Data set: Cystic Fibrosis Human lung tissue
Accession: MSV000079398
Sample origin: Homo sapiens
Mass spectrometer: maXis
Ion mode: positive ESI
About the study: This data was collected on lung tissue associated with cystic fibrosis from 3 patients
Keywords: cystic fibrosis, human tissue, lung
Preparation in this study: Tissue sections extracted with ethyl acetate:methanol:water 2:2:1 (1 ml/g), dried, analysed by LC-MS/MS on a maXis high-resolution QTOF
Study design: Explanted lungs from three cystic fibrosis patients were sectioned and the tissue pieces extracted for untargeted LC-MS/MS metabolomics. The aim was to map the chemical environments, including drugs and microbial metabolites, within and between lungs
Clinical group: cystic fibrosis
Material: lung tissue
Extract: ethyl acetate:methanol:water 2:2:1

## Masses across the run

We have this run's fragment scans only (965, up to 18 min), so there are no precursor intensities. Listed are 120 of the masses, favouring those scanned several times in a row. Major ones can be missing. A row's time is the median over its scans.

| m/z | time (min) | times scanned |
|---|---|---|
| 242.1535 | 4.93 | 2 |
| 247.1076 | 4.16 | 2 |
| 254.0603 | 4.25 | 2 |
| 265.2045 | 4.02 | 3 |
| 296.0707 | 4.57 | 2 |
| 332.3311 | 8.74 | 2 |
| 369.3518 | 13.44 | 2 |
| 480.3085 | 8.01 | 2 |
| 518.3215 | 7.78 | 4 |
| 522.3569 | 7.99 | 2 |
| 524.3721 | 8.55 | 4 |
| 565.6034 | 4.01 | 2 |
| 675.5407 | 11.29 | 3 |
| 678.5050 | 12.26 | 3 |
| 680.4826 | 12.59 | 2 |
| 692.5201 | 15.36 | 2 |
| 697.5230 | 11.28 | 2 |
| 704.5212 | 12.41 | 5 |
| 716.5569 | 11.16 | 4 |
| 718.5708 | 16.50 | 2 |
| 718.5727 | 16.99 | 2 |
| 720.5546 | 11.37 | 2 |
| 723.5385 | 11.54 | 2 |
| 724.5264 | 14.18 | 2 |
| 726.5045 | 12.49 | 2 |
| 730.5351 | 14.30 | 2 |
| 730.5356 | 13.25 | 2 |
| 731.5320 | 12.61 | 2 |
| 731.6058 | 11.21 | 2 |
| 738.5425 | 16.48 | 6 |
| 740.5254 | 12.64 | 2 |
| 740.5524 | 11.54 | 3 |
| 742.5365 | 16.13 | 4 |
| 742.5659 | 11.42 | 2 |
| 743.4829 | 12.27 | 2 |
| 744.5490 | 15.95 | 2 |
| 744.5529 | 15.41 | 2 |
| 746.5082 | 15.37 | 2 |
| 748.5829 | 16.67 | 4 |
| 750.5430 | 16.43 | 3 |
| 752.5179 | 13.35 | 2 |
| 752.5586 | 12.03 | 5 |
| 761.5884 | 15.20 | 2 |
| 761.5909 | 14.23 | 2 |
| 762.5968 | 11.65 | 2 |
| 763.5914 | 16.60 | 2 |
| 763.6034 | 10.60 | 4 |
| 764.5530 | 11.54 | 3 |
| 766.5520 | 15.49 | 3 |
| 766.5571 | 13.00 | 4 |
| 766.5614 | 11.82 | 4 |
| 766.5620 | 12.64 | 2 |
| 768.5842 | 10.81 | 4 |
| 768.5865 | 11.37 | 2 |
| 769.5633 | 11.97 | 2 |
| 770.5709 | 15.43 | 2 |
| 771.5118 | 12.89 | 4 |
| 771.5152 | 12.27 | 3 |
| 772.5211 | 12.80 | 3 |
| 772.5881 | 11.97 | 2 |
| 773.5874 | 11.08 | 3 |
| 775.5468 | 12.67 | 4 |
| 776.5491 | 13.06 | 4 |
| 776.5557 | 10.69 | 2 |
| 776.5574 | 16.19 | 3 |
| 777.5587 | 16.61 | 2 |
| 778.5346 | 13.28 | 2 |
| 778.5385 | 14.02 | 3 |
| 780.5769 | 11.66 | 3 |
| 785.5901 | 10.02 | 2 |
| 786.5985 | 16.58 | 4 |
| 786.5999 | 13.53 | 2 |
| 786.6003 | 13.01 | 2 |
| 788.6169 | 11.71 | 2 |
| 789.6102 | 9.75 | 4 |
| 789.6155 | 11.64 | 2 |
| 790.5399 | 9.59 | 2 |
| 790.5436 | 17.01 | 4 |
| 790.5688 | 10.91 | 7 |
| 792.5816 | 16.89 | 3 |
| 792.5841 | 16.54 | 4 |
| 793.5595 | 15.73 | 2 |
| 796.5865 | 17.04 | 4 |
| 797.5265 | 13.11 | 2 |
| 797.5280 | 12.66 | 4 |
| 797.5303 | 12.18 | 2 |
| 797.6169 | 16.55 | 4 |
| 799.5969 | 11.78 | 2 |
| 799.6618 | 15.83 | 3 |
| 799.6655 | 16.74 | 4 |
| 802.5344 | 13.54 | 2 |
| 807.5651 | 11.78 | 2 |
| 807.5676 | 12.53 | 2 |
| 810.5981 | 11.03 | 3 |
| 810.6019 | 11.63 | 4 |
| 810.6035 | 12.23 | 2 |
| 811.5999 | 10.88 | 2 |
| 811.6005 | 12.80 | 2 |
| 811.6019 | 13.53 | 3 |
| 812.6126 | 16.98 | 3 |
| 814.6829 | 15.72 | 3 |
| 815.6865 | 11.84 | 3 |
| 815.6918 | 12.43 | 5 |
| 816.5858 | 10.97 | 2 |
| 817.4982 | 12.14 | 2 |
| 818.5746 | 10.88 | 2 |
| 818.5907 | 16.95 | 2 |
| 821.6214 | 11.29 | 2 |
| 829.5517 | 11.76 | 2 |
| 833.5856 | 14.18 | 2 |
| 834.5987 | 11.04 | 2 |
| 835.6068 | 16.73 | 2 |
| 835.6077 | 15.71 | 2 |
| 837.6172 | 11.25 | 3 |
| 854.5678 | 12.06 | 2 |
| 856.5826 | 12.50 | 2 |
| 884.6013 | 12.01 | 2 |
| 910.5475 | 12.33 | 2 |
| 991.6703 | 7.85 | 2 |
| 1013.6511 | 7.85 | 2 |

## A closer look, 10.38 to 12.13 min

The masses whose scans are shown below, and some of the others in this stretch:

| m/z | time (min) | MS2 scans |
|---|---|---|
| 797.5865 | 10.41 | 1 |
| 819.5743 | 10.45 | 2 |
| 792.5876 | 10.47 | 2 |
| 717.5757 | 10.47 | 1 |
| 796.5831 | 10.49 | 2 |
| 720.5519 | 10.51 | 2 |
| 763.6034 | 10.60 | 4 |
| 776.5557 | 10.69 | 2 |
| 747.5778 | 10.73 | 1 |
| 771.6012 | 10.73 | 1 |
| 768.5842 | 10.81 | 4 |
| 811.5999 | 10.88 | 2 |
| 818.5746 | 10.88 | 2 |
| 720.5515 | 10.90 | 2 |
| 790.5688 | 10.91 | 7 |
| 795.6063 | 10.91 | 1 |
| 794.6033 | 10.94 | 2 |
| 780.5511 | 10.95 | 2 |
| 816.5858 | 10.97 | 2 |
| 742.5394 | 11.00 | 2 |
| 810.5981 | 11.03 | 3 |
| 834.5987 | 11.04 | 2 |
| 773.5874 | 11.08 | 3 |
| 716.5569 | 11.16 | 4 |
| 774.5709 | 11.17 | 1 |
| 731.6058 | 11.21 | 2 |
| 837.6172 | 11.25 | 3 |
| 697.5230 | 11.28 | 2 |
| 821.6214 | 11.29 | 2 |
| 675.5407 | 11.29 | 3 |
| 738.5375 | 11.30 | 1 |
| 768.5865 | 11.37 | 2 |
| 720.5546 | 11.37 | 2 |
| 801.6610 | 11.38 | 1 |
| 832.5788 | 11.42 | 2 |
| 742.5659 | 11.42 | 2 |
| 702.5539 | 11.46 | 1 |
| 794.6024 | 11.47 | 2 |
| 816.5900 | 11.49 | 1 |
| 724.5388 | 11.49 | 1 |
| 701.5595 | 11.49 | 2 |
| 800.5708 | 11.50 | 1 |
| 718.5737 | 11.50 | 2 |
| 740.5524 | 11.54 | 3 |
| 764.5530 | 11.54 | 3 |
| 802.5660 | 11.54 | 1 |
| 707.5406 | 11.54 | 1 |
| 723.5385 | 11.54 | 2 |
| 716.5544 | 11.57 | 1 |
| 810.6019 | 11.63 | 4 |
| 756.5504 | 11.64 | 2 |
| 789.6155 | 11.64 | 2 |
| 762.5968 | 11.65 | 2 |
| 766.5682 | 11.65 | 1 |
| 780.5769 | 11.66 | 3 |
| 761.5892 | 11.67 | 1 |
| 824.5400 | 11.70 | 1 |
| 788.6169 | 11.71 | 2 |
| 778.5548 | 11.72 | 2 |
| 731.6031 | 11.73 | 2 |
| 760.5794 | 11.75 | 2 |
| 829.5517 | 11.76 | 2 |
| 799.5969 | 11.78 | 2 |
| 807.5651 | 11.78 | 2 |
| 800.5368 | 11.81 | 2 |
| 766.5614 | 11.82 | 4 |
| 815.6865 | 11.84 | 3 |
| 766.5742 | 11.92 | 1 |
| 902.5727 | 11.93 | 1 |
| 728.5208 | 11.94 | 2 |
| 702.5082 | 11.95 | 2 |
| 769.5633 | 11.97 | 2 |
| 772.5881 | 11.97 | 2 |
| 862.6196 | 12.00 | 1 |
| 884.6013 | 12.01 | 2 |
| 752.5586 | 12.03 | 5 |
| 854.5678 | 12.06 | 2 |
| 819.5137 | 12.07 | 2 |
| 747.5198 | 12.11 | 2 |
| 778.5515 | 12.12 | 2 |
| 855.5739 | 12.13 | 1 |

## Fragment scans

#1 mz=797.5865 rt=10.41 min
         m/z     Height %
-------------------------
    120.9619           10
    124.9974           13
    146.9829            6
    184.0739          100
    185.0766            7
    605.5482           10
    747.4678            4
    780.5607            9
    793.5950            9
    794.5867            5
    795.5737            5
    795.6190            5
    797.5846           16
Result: Best ion formula, uncertain: C45H83NO8P+.

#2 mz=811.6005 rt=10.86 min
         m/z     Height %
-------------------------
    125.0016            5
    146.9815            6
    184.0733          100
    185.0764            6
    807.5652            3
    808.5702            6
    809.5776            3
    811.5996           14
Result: Tentatively the lipid PC 38:4 (C46H84NO8P, [M+H]+). What was isolated is the M+1 isotope of that ion.

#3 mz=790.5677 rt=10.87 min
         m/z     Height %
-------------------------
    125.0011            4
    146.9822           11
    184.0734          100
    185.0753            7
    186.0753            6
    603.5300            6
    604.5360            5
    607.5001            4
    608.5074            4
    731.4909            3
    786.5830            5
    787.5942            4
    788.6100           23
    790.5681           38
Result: Best ion formula, uncertain: C44H82NNaO7P+. Class: Glycerophospholipids.

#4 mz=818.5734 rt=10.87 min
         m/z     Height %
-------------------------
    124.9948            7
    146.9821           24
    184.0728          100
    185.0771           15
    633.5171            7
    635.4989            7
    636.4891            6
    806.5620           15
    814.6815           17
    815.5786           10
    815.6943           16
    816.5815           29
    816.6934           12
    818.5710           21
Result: Best ion formula, uncertain: C45H82NNaO8P+. This ion alone may not settle the call.

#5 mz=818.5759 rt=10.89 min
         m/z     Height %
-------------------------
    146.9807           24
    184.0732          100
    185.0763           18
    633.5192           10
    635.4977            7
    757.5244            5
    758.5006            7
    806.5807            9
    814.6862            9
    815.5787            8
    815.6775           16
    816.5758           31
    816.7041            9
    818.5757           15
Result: Best ion formula, uncertain: C45H82NNaO8P+. This ion alone may not settle the call.
Peak formulas, by exact mass:
- 818.5757: C45H82NNaO8P+ precursor
- 758.5006: C42H74NNaO7P+ (C3H8O lost)

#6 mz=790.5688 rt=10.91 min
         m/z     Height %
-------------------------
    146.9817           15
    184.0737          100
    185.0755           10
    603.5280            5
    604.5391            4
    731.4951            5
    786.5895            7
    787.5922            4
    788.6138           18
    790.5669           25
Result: Best ion formula, uncertain: C44H82NNaO7P+. Class: Glycerophospholipids.
Peak formulas, by exact mass:
- 790.5669: C44H82NNaO7P+ precursor
- 731.4951: C41H73NaO7P+ (C3H9N lost)

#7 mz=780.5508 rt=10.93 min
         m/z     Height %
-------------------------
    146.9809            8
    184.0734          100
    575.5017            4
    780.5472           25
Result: Best ion formula, uncertain: C44H79NO8P+. A better scan would help confirm this.

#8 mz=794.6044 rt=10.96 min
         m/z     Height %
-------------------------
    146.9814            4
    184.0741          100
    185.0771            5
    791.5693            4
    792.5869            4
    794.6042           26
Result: Best ion formula, uncertain: C46H85NO7P+. Class: Glycerophospholipids.

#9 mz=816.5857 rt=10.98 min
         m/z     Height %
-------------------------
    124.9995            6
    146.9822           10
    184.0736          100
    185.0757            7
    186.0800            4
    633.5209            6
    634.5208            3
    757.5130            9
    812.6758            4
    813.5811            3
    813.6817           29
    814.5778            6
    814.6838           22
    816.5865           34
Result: Best ion formula, uncertain: C46H84NNaO7P+. Class: Glycerophospholipids. A better scan would help confirm this.
Peak formulas, by exact mass:
- 816.5865: C46H84NNaO7P+ precursor
- 757.5130: C43H75NaO7P+ (C3H9N lost)

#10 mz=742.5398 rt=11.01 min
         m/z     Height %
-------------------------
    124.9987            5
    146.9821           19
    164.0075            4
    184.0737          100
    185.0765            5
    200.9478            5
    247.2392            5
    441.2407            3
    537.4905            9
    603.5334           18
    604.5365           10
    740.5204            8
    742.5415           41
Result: Best ion formula, uncertain: C41H77NO8P+.
Peak formulas, by exact mass:
- 742.5415: C41H77NO8P+ precursor
- 537.4905: C34H65O4+
- 247.2392: C18H31+

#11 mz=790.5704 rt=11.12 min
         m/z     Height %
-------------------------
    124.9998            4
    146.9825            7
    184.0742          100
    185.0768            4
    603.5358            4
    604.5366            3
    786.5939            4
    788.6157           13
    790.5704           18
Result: Best ion formula, uncertain: C44H82NNaO7P+. Class: Glycerophospholipids.

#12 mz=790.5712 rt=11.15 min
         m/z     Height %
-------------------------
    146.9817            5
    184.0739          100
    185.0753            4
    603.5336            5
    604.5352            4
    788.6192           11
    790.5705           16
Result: Best ion formula, uncertain: C44H82NNaO7P+. Class: Glycerophospholipids.

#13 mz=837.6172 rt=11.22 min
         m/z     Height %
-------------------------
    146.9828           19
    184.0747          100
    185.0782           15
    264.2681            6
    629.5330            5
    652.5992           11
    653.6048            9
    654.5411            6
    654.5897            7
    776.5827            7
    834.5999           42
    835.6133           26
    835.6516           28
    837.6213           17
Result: Best ion formula, uncertain: C47H86N2O8P+. A better scan would help confirm this.
Peak formulas, by exact mass:
- 837.6213: C47H86N2O8P+ precursor
- 264.2681: C18H34N+

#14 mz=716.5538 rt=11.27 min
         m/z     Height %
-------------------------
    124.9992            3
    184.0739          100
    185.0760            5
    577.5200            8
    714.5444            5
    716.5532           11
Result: Likely formula C40H78NO7P ([M+H]+, ion C40H79NO7P+). Class: Glycerophospholipids.
Peak formulas, by exact mass:
- 716.5532: C40H79NO7P+ precursor
- 577.5200: C37H69O4+

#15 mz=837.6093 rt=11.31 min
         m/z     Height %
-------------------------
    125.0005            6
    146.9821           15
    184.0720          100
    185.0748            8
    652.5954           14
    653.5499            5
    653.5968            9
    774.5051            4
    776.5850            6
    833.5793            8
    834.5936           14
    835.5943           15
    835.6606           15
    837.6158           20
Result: Best ion formula, uncertain: C47H86N2O8P+. This ion alone may not settle the call.

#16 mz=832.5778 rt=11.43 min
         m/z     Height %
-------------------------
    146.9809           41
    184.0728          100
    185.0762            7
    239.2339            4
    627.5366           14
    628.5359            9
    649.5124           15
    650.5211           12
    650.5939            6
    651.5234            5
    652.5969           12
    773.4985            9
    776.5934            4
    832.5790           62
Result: Best ion formula, uncertain: C46H84NNaO8P+. Class: Glycerophospholipids.

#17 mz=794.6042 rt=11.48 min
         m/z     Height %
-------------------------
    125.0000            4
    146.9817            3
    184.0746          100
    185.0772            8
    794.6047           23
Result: Best ion formula, uncertain: C46H85NO7P+. Class: Glycerophospholipids.

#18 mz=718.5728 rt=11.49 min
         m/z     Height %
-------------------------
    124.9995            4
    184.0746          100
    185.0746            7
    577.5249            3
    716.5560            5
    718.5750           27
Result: [M+H]+ of PC O-32:1, C40H80NO7P (rule-based lipid annotation).

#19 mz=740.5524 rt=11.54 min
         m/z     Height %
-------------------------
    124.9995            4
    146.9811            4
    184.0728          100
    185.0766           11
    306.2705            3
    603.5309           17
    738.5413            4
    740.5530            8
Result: Elutes with scan 18, and the two masses fit one molecule, C40H80NO7P, as [M+H]+ there and [M+Na]+ here. Without that clue: Candidate ion formulas, none certain: C40H80NNaO7P+, score 0.24.

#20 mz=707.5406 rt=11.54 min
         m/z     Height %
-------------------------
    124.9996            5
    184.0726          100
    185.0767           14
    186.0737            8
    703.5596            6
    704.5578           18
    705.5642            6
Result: Probably PC 30:0, C38H76NO8P, as [M+H]+. What was isolated is the M+1 isotope of that ion.

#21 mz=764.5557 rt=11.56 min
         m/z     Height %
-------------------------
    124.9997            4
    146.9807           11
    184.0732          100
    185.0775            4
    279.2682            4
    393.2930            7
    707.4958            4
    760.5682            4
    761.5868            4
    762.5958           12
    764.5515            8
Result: Best ion formula, uncertain: C44H79NO7P+. A better scan would help confirm this.
Peak formulas, by exact mass:
- 764.5515: C44H79NO7P+ precursor
- 707.4958: C41H72O7P+ (C3H7N lost)
- 279.2682: C19H35O+

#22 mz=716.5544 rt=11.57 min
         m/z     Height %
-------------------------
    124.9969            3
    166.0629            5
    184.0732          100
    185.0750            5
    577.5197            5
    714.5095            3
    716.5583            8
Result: Likely formula C40H78NO7P ([M+H]+, ion C40H79NO7P+). Class: Glycerophospholipids.
Peak formulas, by exact mass:
- 716.5583: C40H79NO7P+ precursor
- 577.5197: C37H69O4+
- 166.0629: C5H13NO3P+

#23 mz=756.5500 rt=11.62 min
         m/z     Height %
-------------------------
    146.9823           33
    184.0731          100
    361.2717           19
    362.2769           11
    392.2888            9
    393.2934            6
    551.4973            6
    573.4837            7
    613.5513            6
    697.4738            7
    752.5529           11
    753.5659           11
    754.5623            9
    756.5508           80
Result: Tentatively the lipid PC 34:3 (C42H78NO8P, [M+H]+). A better scan would help confirm this.
Peak formulas, by exact mass:
- 756.5508: C42H79NO8P+ precursor
- 697.4738: C39H70O8P+ (C3H9N lost)
- 392.2888: C20H43NO4P+
- 361.2717: C23H37O3+

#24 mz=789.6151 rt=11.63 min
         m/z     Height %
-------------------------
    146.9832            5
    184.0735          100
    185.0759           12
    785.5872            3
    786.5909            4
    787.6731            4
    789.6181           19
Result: Probably PC 36:1, C44H86NO8P, as [M+H]+. What was isolated is the M+1 isotope of that ion.

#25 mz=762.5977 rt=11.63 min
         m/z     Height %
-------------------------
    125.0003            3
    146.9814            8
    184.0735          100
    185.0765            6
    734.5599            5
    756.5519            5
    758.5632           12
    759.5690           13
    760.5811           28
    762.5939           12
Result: Probably PC 34:0, C42H84NO8P, as [M+H]+.

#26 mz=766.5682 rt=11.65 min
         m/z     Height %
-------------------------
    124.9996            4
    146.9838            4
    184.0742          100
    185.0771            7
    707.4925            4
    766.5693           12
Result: Likely formula C40H80NO10P ([M+H]+, ion C40H81NO10P+). Class: Glycerophospholipids.
Peak formulas, by exact mass:
- 707.4925: C37H72O10P+ (C3H9N lost)

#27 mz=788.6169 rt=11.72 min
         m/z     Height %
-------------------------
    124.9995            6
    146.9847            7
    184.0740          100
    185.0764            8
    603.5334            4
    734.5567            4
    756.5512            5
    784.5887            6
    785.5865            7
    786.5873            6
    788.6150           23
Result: Likely formula C44H86NO8P ([M+H]+, ion C44H87NO8P+). Class: Glycerophospholipids.

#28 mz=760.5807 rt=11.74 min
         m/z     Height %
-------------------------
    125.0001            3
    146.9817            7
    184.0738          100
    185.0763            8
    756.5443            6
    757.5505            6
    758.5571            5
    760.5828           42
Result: Likely formula C42H82NO8P ([M+H]+, ion C42H83NO8P+). Class: Glycerophospholipids.

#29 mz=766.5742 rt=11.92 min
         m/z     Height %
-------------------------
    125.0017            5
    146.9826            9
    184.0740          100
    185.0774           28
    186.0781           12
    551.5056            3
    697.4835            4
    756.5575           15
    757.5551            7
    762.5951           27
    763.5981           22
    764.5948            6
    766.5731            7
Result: Ion formula C44H81NO7P+; adduct and structure open. A better scan would help confirm this.

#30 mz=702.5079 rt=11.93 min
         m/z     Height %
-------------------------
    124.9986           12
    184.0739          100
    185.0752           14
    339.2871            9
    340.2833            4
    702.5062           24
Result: phosphatidylcholine; PC 30:2; C38H72NO8P; [M+H]+.
Peak formulas, by exact mass:
- 702.5062: C38H73NO8P+ precursor
- 340.2833: C20H38NO3+
- 339.2871: C21H39O3+

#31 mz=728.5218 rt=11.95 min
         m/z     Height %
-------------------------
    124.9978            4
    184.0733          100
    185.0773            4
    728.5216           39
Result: Likely formula C40H74NO8P ([M+H]+, ion C40H75NO8P+). Class: Glycerophospholipids.

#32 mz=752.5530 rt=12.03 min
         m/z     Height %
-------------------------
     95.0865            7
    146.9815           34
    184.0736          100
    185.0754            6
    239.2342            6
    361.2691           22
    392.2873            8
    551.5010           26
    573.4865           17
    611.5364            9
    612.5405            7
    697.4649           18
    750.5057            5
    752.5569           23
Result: Ion formula C43H79NO7P+; adduct and structure open. Class: Glycerophospholipids.
Peak formulas, by exact mass:
- 752.5569: C43H79NO7P+ precursor
- 611.5364: C41H71O3+
- 573.4865: C37H65O4+
- 239.2342: C16H31O+
- 95.0865: C7H11+

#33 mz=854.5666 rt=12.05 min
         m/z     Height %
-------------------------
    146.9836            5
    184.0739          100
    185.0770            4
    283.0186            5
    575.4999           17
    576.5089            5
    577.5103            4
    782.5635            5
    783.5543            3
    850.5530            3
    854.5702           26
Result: [M+H]+ of PC 42:10, C50H80NO8P.

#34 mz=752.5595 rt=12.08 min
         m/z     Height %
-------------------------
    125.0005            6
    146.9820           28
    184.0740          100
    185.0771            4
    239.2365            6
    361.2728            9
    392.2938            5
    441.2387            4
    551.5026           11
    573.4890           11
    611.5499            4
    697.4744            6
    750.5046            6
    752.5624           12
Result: Ion formula C43H79NO7P+; adduct and structure open. Class: Glycerophospholipids.
Peak formulas, by exact mass:
- 752.5624: C43H79NO7P+ precursor
- 611.5499: C38H76O3P+
- 573.4890: C37H65O4+
- 551.5026: C35H67O4+
- 441.2387: C23H38O6P+
- 361.2728: C23H37O3+
- 239.2365: C16H31O+

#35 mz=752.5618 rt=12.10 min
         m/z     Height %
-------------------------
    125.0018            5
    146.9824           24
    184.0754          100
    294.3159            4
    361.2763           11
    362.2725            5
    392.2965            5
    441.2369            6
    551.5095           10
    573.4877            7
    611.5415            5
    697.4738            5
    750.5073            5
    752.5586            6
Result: Ion formula C43H79NO7P+; adduct and structure open. Class: Glycerophospholipids.
Peak formulas, by exact mass:
- 752.5586: C43H79NO7P+ precursor
- 611.5415: C41H71O3+
- 573.4877: C37H65O4+
- 551.5095: C35H67O4+
- 441.2369: C23H38O6P+
- 294.3159: C20H40N+

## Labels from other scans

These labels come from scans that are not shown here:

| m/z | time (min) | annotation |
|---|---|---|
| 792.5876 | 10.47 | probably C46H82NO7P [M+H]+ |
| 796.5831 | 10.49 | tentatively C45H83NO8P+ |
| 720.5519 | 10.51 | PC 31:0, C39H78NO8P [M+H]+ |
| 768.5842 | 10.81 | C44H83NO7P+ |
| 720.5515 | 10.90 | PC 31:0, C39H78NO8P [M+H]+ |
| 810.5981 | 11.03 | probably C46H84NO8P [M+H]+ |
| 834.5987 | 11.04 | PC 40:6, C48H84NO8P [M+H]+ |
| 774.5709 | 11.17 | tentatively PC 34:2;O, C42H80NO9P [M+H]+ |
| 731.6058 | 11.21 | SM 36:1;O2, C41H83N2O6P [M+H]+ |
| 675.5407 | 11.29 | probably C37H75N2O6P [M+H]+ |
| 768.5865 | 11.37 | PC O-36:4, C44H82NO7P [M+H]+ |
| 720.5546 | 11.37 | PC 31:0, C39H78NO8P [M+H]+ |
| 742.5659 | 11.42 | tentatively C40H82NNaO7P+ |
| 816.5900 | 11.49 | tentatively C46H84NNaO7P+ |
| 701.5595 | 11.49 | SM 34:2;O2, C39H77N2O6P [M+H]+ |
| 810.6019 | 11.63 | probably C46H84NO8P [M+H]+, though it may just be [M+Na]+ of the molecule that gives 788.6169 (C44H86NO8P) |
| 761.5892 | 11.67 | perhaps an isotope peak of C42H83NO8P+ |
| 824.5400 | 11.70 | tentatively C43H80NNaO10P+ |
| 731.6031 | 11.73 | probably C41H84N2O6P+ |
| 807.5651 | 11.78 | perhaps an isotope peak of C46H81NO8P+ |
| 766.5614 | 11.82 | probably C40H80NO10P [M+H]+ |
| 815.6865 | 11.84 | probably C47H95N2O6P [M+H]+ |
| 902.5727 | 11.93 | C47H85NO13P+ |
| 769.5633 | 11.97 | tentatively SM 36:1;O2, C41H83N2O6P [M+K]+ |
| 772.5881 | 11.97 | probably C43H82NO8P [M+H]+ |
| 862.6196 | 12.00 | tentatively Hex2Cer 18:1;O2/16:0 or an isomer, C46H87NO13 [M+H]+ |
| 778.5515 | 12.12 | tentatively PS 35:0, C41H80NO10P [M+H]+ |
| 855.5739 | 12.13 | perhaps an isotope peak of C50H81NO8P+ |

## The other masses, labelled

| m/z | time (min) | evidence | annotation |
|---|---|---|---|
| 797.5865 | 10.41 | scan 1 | perhaps an isotope peak of C45H83NO8P+ |
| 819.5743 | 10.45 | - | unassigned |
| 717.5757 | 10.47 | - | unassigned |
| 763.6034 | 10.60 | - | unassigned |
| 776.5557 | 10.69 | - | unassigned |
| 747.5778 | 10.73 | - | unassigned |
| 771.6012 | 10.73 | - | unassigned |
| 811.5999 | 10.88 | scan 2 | perhaps an isotope peak of C46H85NO8P+ |
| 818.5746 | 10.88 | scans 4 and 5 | tentatively C45H82NNaO8P+ |
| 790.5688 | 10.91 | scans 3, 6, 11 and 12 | tentatively C44H82NNaO7P+ |
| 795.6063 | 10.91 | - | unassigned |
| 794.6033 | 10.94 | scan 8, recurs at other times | tentatively C46H85NO7P+ (perhaps background, or a peak's tail) |
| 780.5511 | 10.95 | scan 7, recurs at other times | tentatively C44H79NO8P+ (perhaps background, or a peak's tail) |
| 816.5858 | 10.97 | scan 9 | tentatively C46H84NNaO7P+ |
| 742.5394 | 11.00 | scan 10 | tentatively C41H77NO8P+ |
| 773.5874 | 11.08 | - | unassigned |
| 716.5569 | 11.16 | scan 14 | probably C40H78NO7P [M+H]+ |
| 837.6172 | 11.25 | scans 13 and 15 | tentatively C47H86N2O8P+ |
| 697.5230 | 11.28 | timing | probably [M+Na]+ of the molecule that gives 675.5407 (C37H75N2O6P) |
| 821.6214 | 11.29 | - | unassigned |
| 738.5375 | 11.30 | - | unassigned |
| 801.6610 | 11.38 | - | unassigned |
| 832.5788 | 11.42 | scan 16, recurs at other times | tentatively C46H84NNaO8P+ (perhaps background, or a peak's tail) |
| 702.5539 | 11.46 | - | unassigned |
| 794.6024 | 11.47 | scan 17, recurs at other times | tentatively C46H85NO7P+ (perhaps background, or a peak's tail) |
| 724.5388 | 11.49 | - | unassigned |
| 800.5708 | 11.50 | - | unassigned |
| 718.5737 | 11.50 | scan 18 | PC O-32:1, C40H80NO7P [M+H]+ |
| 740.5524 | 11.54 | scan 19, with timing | probably [M+Na]+ of the molecule that gives 718.5737 (PC O-32:1) |
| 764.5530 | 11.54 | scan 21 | tentatively C44H79NO7P+ |
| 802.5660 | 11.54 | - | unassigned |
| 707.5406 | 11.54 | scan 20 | perhaps an isotope peak of C38H77NO8P+ |
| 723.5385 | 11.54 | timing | probably [M+Na]+ of the molecule that gives 701.5595 (SM 34:2;O2) |
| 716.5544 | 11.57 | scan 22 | probably C40H78NO7P [M+H]+ |
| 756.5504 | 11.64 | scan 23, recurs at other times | tentatively PC 34:3, C42H78NO8P [M+H]+ (perhaps background, or a peak's tail) |
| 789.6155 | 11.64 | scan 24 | perhaps an isotope peak of C44H87NO8P+ |
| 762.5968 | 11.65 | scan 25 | likely PC 34:0, C42H84NO8P [M+H]+ |
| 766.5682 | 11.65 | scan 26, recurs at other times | probably C40H80NO10P [M+H]+ (perhaps background, or a peak's tail) |
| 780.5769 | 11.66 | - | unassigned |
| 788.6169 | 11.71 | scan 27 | probably C44H86NO8P [M+H]+ |
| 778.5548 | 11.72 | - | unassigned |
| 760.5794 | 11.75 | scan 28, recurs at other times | probably C42H82NO8P [M+H]+ (perhaps background, or a peak's tail) |
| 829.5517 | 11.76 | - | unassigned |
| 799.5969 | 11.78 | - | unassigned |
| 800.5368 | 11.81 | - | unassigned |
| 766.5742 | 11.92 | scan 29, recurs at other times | probably C44H81NO7P+ (perhaps background, or a peak's tail) |
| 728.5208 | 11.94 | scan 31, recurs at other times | probably C40H74NO8P [M+H]+ (perhaps background, or a peak's tail) |
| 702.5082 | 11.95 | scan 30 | PC 30:2, C38H72NO8P [M+H]+ |
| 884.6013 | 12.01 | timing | probably [M+Na]+ of the molecule that gives 862.6196 (tentatively Hex2Cer 18:1;O2/16:0 or an isomer) |
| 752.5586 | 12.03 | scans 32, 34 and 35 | C43H79NO7P+ |
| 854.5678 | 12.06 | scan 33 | PC 42:10, C50H80NO8P [M+H]+ |
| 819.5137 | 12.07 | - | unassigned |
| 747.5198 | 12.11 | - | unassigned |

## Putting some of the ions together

- At 11.29 min, 2 masses probably come from one molecule, C37H75N2O6P: 675.5407 [M+H]+ and 697.5230 [M+Na]+.
- At 11.49 min, 2 masses probably come from one molecule, SM 34:2;O2 (C39H77N2O6P): 701.5595 [M+H]+ and 723.5385 [M+Na]+.
- At 11.50 min, 2 masses probably come from one molecule, PC O-32:1 (C40H80NO7P): 718.5737 [M+H]+ and 740.5524 [M+Na]+.
- At 12.00 min, 2 masses probably come from one molecule, tentatively Hex2Cer 18:1;O2/16:0 or an isomer (C46H87NO13): 862.6196 [M+H]+ and 884.6013 [M+Na]+.